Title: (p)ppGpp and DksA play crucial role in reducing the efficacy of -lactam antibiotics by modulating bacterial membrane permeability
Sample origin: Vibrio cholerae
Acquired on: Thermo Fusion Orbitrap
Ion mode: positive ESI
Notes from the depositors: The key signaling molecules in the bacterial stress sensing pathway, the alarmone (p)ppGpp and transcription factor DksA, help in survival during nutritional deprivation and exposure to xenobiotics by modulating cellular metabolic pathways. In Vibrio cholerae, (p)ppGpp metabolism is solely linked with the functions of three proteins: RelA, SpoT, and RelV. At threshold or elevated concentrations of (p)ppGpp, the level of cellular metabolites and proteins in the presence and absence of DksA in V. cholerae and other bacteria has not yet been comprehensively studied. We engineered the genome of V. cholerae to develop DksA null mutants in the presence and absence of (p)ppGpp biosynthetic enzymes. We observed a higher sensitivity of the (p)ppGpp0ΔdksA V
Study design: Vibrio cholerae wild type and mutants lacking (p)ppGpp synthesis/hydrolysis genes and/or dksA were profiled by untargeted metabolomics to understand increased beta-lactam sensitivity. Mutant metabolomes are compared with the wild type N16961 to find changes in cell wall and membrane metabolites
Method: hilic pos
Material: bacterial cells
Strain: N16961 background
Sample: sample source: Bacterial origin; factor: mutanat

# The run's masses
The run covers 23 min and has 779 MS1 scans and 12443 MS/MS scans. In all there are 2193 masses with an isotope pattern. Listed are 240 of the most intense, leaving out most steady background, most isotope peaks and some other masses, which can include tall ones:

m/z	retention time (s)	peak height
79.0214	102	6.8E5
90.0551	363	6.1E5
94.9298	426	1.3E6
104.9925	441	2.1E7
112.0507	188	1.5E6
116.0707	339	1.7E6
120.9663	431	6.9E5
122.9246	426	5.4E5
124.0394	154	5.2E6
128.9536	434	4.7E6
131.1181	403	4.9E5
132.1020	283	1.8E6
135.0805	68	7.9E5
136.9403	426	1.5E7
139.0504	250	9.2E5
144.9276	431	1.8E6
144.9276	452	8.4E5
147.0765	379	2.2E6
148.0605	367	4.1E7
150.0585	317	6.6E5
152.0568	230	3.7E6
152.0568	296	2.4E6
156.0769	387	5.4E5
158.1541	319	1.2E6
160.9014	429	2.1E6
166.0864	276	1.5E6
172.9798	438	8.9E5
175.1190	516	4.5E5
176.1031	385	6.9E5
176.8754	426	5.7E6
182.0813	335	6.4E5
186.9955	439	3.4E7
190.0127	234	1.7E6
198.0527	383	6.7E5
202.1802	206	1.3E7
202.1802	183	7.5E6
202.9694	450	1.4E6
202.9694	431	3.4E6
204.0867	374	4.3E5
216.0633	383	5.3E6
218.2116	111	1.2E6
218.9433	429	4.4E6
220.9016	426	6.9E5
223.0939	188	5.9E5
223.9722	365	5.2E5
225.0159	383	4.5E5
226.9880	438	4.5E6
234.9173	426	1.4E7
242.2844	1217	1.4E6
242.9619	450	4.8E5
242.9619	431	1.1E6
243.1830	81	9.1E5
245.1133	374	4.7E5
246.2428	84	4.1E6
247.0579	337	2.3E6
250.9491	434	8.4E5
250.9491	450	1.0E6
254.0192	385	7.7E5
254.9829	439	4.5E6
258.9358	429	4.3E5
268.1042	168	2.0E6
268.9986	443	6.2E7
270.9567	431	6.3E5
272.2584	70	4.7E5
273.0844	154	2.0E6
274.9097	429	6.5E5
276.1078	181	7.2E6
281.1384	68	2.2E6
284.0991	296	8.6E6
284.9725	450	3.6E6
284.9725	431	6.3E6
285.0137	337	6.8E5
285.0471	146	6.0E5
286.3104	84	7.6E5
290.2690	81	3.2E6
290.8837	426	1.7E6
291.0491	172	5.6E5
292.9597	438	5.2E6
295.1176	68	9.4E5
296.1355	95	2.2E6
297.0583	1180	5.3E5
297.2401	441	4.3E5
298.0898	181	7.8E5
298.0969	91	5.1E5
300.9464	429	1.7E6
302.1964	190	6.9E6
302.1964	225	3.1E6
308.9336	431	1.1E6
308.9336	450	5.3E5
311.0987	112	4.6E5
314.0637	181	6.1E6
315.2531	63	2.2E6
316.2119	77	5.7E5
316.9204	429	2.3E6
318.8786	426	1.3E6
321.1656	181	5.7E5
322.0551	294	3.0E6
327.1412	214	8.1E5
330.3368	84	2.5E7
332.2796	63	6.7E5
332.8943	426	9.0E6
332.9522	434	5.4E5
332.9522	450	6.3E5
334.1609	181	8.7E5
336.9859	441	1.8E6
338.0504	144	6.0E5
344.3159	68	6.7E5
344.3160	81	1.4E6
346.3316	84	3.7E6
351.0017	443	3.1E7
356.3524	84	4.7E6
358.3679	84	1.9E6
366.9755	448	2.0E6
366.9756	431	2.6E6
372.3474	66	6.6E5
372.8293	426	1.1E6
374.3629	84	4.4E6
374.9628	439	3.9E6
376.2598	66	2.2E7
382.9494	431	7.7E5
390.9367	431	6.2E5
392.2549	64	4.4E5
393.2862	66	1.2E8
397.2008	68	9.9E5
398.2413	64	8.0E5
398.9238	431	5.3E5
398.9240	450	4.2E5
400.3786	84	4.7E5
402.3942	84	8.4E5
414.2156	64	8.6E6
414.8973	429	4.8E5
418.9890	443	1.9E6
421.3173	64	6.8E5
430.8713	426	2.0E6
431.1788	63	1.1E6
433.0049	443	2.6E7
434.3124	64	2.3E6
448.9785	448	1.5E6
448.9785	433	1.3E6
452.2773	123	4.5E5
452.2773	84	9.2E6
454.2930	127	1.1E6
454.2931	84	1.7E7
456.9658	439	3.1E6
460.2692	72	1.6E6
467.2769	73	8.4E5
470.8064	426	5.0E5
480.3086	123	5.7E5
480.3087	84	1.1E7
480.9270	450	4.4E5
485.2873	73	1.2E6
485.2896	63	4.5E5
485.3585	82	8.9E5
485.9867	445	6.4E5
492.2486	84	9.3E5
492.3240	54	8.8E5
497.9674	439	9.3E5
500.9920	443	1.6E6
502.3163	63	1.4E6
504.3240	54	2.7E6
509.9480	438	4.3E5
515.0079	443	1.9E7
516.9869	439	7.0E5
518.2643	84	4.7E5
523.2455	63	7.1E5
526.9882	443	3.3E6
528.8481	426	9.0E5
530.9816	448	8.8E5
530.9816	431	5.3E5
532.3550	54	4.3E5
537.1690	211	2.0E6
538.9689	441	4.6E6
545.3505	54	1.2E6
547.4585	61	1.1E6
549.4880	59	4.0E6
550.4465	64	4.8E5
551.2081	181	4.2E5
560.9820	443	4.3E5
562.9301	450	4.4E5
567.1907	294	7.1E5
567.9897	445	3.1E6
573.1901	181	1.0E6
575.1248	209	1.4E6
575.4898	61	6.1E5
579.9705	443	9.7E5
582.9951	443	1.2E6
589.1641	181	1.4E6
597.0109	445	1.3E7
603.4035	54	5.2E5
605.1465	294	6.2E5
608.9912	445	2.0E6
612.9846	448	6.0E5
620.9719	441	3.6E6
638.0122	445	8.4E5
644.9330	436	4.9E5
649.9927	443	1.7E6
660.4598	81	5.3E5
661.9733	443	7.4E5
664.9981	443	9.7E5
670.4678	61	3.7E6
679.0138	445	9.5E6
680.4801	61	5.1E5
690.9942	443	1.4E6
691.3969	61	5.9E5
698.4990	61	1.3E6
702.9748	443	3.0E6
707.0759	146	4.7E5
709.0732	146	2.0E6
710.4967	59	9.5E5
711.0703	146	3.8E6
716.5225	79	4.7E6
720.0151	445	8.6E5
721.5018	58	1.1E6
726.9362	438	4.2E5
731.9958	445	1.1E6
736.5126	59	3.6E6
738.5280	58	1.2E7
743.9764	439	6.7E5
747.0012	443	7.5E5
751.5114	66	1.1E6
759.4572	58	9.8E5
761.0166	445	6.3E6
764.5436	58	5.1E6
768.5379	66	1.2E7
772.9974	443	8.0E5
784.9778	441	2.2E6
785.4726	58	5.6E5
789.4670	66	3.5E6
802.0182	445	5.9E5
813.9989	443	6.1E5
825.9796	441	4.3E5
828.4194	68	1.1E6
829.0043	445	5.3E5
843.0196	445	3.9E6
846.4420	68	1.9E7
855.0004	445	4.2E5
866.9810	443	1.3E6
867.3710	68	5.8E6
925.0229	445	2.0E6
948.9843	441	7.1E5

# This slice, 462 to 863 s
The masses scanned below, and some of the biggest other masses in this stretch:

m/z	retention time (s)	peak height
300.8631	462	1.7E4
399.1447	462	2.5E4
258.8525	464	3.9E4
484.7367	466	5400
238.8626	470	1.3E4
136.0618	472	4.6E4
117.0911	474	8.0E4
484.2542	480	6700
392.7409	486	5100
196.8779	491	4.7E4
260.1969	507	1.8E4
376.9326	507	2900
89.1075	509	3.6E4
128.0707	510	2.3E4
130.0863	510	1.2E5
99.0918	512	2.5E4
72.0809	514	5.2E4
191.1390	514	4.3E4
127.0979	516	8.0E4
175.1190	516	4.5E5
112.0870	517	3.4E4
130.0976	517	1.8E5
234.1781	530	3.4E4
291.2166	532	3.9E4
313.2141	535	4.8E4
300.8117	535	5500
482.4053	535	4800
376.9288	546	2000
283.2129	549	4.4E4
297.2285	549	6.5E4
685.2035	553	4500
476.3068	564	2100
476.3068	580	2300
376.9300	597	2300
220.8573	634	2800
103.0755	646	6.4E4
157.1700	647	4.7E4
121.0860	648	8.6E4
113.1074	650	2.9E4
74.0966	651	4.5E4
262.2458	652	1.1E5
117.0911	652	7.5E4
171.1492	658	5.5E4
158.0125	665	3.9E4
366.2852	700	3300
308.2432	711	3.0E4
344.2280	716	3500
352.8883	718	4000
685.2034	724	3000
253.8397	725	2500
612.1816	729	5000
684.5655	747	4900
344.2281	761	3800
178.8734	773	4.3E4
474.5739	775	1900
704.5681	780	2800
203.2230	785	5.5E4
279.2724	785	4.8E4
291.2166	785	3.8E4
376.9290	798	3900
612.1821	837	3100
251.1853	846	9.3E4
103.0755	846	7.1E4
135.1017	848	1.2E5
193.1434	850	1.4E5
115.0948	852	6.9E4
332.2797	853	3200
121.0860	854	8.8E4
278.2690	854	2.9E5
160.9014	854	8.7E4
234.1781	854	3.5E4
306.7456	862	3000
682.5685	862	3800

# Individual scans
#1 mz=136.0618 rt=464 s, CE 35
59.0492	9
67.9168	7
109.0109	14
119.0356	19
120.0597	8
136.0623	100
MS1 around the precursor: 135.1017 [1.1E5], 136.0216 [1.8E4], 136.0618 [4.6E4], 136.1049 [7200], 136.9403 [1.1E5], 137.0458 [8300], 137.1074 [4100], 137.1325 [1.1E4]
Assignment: The ion is C5H6N5+.

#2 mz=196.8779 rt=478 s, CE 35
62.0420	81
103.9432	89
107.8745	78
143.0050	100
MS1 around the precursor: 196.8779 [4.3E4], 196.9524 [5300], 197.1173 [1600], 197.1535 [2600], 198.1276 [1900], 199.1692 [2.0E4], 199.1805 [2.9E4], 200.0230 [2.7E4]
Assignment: Likely inorganic or metal-containing ion. A better scan would help confirm this. Confidence 0.78.

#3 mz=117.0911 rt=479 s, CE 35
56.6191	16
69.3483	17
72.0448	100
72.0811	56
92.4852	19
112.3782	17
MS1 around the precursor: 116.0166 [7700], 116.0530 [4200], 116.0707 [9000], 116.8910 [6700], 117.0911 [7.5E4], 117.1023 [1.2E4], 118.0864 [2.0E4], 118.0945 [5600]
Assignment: Ion formula probably C6H13O2+. Possibly formed in the source. Much of the strong signal is not assigned to this ion.

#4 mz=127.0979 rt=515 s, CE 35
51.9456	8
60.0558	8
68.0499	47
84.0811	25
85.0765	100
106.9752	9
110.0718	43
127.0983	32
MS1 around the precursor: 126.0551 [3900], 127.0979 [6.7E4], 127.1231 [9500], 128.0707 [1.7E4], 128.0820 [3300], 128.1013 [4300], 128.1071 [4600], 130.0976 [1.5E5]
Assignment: C5H11N4+; most likely C5H10N4 as [M+H]+. No structure assigned. Confidence 0.85. Likely class: Organonitrogen compounds.
Assigned peaks: 127.0983 C5H11N4+ (precursor); 110.0718 C5H8N3+ loss of NH3; 85.0765 C4H9N2+ loss of CH2N2; 68.0499 C4H6N+ loss of CH5N3
Candidates for C5H10N4 [M+H]+, with the chance of each: 2-(3-cyanopropyl)guanidine, N#CCCCN=C(N)N, p=0.49; 5,6-dihydro-1H-pyridazine-2-carboximidamide, N=C(N)N1C=CCCN1, p=0.04; not listed, p=0.47

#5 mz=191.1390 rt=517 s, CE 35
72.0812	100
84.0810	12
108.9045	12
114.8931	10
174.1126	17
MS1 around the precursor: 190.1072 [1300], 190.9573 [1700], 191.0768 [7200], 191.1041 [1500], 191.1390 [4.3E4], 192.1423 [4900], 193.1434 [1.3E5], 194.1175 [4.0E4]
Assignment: C8H19N2O3+; most likely C8H18N2O3 as [M+H]+. No structure assigned. Confidence 0.84.
Assigned peaks: 174.1126 C8H16NO3+ loss of NH3; 84.0810 C5H10N+; 72.0812 C4H10N+
Candidates for C8H18N2O3 [M+H]+, with the chance of each: NCCCCNCCC(O)C(=O)O (in silico), p=0.15; NCCCCNCC(=O)C(O)CO (in silico), p=0.05; not listed, p=0.80

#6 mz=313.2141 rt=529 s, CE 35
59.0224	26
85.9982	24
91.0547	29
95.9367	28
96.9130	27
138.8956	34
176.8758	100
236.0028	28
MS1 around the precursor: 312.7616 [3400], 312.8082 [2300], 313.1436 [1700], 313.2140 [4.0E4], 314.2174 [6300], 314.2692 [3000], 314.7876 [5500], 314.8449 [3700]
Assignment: The ion is C16H34KO3+. This ion alone may not settle the call. Much of the strong signal is not assigned to this ion.

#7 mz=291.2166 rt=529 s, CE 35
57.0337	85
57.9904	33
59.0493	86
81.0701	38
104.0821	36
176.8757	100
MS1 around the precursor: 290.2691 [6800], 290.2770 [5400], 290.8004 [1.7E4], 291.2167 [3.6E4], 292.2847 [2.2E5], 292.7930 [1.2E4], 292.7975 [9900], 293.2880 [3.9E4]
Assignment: Ion formula probably C15H31O5+. Confidence 0.54.
Assigned peaks: 81.0701 C6H9+; 59.0493 C3H7O+; 57.0337 C3H5O+
Candidates for C15H30O5 [M+H]+, with the chance of each: C=CCOCC(C)OCC(C)OCC(C)OCC(C)O, p=0.14; not listed, p=0.86

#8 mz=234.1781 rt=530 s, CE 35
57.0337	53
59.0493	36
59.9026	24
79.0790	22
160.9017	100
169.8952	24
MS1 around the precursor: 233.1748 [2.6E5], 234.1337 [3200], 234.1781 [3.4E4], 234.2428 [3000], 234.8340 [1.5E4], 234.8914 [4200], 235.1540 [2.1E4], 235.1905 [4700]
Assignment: The ion is C12H25O4+. The selected precursor is its M+1 isotope peak.

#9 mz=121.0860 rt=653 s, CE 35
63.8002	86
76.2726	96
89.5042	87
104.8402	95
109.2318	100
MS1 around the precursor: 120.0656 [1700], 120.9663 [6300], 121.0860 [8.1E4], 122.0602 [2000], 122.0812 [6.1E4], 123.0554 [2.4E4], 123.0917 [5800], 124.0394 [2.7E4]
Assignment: Ion formula probably C5H13O3+. A better scan would help confirm this. Much of the strong signal is not assigned to this ion.

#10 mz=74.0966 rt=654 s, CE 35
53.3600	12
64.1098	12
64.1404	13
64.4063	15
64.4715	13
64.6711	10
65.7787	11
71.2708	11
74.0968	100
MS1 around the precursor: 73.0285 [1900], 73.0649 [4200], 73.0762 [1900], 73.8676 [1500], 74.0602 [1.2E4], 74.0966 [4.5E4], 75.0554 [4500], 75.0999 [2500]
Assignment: The ion is C4H12N+. A better scan would help confirm this.

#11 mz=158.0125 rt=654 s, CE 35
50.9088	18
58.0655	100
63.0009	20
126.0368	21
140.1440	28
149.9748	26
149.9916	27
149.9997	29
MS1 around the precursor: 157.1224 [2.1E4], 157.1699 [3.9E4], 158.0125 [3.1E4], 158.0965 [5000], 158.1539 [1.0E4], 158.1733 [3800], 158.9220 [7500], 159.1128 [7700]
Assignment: No confident match or formula.

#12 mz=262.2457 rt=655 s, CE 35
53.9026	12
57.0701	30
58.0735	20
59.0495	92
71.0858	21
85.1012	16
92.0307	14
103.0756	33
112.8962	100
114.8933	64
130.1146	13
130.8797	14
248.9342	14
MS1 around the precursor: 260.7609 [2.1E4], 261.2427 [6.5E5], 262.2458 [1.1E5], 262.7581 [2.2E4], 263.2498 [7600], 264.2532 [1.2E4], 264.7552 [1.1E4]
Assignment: The ion is C15H33O3+. The selected precursor is its M+1 isotope peak.

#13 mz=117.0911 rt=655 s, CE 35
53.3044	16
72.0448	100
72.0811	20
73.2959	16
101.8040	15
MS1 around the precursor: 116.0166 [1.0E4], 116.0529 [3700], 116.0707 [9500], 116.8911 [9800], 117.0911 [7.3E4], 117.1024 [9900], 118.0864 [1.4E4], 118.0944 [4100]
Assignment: C6H13O2+; most likely C6H12O2 as [M+H]+. No structure assigned. Much of the strong signal is not assigned to this ion.

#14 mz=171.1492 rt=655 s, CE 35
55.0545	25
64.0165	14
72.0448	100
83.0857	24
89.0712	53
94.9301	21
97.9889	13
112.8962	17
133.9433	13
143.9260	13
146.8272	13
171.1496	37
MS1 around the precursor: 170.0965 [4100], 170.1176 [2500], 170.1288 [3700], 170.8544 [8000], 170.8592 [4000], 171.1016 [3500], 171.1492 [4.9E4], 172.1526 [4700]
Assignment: Tentatively 3-Cyclohexyl-1,1-dimethylurea, CN(C)C(=O)NC1CCCCC1 (C9H18N2O, [M+H]+). Confidence 0.59.
Assigned peaks: 171.1496 C9H19N2O+ (precursor); 89.0712 C3H9N2O+ loss of C6H10; 83.0857 C6H11+ loss of C3H8N2O; 72.0448 C3H6NO+ loss of C6H13N; 55.0545 C4H7+
Candidates for C9H18N2O [M+H]+, with the chance of each: 3-Cyclohexyl-1,1-dimethylurea, CN(C)C(=O)NC1CCCCC1, p=0.59; N,N,4,4,6-pentamethyl-5,6-dihydro-1,3-oxazin-2-amine, CC1CC(C)(C)N=C(N(C)C)O1, p=0.05; not listed, p=0.36

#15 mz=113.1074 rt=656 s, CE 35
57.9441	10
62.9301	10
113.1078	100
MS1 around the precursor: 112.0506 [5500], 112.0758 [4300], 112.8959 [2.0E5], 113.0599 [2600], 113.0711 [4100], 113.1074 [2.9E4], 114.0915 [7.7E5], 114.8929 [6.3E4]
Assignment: The ion is C6H13N2+. A better scan would help confirm this. The spectrum may be mixed.

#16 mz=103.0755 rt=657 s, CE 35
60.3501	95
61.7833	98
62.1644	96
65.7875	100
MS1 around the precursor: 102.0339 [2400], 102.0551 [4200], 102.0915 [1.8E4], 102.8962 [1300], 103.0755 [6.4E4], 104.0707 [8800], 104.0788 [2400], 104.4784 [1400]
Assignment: The ion is C5H11O2+. A better scan would help confirm this. Much of the strong signal is not assigned to this ion.

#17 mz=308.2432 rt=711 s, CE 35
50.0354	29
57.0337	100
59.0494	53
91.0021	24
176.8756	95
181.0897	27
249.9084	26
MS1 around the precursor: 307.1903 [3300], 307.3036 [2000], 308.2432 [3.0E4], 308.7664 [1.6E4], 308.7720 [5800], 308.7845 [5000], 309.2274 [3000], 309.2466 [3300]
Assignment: The ion is C15H34NO5+. This ion alone may not settle the call. Confidence 0.90.
Assigned peaks: 91.0021 C2H3O4+; 59.0494 C3H7O+; 57.0337 C3H5O+

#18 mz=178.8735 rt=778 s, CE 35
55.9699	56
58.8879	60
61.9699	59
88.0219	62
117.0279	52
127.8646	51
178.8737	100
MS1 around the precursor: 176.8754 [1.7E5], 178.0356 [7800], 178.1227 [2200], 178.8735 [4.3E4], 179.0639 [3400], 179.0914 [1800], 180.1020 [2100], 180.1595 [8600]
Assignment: Likely inorganic or metal-containing ion. Confidence 0.65.

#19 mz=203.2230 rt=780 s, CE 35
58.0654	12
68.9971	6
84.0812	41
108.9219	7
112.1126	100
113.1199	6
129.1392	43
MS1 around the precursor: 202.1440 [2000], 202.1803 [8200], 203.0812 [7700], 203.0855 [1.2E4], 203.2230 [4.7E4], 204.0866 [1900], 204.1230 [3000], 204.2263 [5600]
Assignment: [M+H]+ of C10H26N4: Spermine, NCCCNCCCCNCCCN. Much of the strong signal is not assigned to this ion.

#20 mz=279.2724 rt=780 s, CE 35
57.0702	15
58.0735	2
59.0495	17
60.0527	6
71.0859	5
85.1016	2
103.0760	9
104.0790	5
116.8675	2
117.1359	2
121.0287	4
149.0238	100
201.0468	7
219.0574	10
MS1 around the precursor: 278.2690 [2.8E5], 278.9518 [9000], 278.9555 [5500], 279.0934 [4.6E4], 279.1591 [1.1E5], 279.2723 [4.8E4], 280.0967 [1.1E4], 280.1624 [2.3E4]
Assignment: The ion is C15H36NO3+. The selected precursor is its M+1 isotope peak. The spectrum may be mixed.

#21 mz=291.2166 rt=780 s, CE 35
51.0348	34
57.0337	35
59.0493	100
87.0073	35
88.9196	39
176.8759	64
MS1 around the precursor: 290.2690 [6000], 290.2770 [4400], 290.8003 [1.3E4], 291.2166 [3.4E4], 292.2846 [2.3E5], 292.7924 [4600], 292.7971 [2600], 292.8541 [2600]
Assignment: The ion is C15H31O5+. A better scan would help confirm this. Confidence 0.97.
Assigned peaks: 87.0073 C3H3O3+; 59.0493 C3H7O+; 57.0337 C3H5O+

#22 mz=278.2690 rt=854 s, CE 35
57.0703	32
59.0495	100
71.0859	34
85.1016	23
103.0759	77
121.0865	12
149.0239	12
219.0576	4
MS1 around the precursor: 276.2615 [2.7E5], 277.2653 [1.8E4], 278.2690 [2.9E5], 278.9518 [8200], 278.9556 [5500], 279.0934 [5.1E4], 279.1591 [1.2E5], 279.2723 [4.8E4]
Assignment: [M+NH4]+ of C15H32O3; a weak lead is 1-[2-(2-methoxyethoxy)ethoxy]decane, CCCCCCCCCCOCCOCCOC or something close to it. Confidence 0.52. Likely class: Organooxygen compounds.
Assigned peaks: 121.0865 C5H13O3+; 103.0759 C5H11O2+; 85.1016 C6H13+; 71.0859 C5H11+; 59.0495 C3H7O+; 57.0703 C4H9+

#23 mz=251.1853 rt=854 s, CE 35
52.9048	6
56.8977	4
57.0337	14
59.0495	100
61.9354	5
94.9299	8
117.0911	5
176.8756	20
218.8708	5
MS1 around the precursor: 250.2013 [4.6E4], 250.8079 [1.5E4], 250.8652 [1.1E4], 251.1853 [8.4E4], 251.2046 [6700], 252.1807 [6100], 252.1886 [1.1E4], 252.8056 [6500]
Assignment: Ion formula probably C12H27O5+. This ion alone may not settle the call. Confidence 0.84.
Assigned peaks: 117.0911 C6H13O2+; 59.0495 C3H7O+; 57.0337 C3H5O+

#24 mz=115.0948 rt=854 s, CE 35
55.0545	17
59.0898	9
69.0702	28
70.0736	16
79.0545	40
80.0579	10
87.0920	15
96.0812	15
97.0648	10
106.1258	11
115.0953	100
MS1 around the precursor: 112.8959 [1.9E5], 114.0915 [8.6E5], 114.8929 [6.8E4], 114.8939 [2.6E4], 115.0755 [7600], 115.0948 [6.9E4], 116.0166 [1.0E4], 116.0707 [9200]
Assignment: Tentatively Caprolactam, OC1=NCCCCC1 (C6H11NO, [M+H]+). The selected precursor is its M+1 isotope peak. Confidence 0.68. The spectrum may be mixed.

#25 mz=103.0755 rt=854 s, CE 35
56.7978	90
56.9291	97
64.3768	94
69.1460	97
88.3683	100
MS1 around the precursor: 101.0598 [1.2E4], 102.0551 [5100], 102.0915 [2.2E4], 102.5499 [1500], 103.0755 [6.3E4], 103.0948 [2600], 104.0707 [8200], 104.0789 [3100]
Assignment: The ion is C5H11O2+. A better scan would help confirm this. Much of the strong signal is not assigned to this ion.

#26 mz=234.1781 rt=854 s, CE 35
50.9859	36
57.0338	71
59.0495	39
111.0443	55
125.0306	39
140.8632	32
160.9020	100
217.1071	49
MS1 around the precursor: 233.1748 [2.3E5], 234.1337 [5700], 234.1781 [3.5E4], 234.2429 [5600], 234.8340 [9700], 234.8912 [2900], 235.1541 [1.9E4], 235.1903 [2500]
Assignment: Ion formula probably C12H25O4+. The selected precursor is its M+1 isotope peak.

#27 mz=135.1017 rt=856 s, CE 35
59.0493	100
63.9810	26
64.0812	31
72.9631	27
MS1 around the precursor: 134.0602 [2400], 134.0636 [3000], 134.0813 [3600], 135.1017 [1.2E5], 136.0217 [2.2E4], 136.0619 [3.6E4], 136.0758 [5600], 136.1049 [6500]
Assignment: C6H15O3+; most likely C6H14O3 as [M+H]+. No structure assigned. Confidence 0.83.
Assigned peaks: 59.0493 C3H7O+ loss of C3H8O2
Candidates for C6H14O3 [M+H]+, with the chance of each: 1,2,6-Hexanetriol, OCCCCC(O)CO, p=0.35; Diglyme, COCCOCCOC, p=0.13; poly(propylene glycol) macromolecule, CC(O)COC(C)CO, p=0.06; not listed, p=0.46

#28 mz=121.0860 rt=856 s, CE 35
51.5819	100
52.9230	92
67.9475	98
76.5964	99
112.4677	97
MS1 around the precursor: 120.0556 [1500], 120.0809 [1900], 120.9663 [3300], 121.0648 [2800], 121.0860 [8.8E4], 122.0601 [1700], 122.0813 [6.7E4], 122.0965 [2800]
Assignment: Ion formula probably C5H13O3+. This ion alone may not settle the call. Much of the strong signal is not assigned to this ion.

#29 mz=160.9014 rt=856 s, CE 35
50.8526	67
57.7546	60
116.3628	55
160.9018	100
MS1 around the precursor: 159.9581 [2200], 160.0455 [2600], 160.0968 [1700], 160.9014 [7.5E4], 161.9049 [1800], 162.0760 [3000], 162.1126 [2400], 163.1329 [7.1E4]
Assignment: Likely inorganic or metal-containing ion. A better scan would help confirm this. Confidence 0.78.

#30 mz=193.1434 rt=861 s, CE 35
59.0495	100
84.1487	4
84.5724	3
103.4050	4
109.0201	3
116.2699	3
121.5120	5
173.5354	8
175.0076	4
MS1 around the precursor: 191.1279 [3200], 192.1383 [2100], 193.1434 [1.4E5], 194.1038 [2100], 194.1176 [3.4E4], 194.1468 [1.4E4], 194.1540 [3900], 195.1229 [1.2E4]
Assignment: The ion is C9H21O4+. Confidence 0.97.
Assigned peaks: 59.0495 C3H7O+

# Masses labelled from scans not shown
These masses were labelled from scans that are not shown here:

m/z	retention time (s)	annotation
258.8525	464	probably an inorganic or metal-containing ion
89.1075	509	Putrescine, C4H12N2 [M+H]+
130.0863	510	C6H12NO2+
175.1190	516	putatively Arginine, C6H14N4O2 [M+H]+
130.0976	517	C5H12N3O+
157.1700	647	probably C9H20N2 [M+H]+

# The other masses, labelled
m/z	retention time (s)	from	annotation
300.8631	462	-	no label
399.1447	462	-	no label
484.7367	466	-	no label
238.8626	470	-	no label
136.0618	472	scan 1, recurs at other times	probably C5H6N5+ (perhaps background, or a peak's tail)
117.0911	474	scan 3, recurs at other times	tentatively C6H13O2+ (the spectrum may be mixed) (perhaps background, or a peak's tail)
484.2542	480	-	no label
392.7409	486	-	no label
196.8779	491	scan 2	probably an inorganic or metal-containing ion
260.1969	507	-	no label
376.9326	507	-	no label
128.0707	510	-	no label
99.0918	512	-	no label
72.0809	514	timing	probably [M+H-NH3]+ of the molecule that gives 89.1075 (Putrescine)
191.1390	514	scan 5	probably C8H18N2O3 [M+H]+
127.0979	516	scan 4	probably C5H10N4 [M+H]+
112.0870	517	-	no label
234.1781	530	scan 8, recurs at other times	perhaps an isotope peak of C12H25O4+ (perhaps background, or a peak's tail)
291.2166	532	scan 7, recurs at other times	tentatively C15H31O5+ (perhaps background, or a peak's tail)
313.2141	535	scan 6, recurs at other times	probably C16H34KO3+ (the spectrum may be mixed) (perhaps background, or a peak's tail)
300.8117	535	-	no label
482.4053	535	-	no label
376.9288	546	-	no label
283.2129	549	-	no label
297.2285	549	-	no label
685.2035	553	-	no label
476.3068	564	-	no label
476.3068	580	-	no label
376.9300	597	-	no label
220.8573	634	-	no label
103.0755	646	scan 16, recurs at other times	probably C5H11O2+ (the spectrum may be mixed) (perhaps background, or a peak's tail)
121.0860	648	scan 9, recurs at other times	tentatively C5H13O3+ (the spectrum may be mixed) (perhaps background, or a peak's tail)
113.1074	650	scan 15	probably C6H13N2+ (the spectrum may be mixed)
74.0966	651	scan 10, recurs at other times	probably C4H12N+ (perhaps background, or a peak's tail)
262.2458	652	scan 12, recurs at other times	perhaps an isotope peak of C15H33O3+ (perhaps background, or a peak's tail)
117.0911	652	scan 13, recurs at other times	probably C6H12O2 [M+H]+ (the spectrum may be mixed) (perhaps background, or a peak's tail)
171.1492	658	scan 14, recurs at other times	tentatively 3-Cyclohexyl-1,1-dimethylurea, C9H18N2O [M+H]+ (perhaps background, or a peak's tail)
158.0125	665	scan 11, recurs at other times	no label (perhaps background, or a peak's tail)
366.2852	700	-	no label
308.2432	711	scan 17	probably C15H34NO5+
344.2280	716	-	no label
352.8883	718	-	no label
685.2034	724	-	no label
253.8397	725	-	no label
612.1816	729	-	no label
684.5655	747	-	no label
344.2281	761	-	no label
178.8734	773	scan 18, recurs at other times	probably an inorganic or metal-containing ion (perhaps background, or a peak's tail)
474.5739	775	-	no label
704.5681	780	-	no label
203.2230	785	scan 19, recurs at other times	likely Spermine, C10H26N4 [M+H]+ (the spectrum may be mixed) (perhaps background, or a peak's tail)
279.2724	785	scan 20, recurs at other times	perhaps an isotope peak of C15H36NO3+ (perhaps background, or a peak's tail)
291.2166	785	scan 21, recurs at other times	probably C15H31O5+ (perhaps background, or a peak's tail)
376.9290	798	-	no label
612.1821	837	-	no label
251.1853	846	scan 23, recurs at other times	tentatively C12H27O5+ (perhaps background, or a peak's tail)
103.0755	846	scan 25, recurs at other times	probably C5H11O2+ (the spectrum may be mixed) (perhaps background, or a peak's tail)
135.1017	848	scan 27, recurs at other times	probably C6H14O3 [M+H]+ (perhaps background, or a peak's tail)
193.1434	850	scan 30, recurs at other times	C9H21O4+ (perhaps background, or a peak's tail)
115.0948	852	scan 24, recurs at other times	perhaps an isotope peak of C6H12NO+ (perhaps background, or a peak's tail)
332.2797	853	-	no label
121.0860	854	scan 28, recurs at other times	tentatively C5H13O3+ (the spectrum may be mixed) (perhaps background, or a peak's tail)
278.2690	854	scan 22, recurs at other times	tentatively 1-[2-(2-methoxyethoxy)ethoxy]decane or an isomer, C15H32O3 [M+NH4]+, usually a lab contaminant (perhaps background, or a peak's tail)
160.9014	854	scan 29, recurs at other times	probably an inorganic or metal-containing ion (perhaps background, or a peak's tail)
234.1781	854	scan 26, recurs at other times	perhaps an isotope peak of C12H25O4+ (perhaps background, or a peak's tail)
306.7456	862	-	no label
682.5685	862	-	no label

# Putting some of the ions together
- At 509 s, 2 masses probably come from one molecule, Putrescine (C4H12N2): 89.1075 [M+H]+ and 72.0809 [M+H-NH3]+.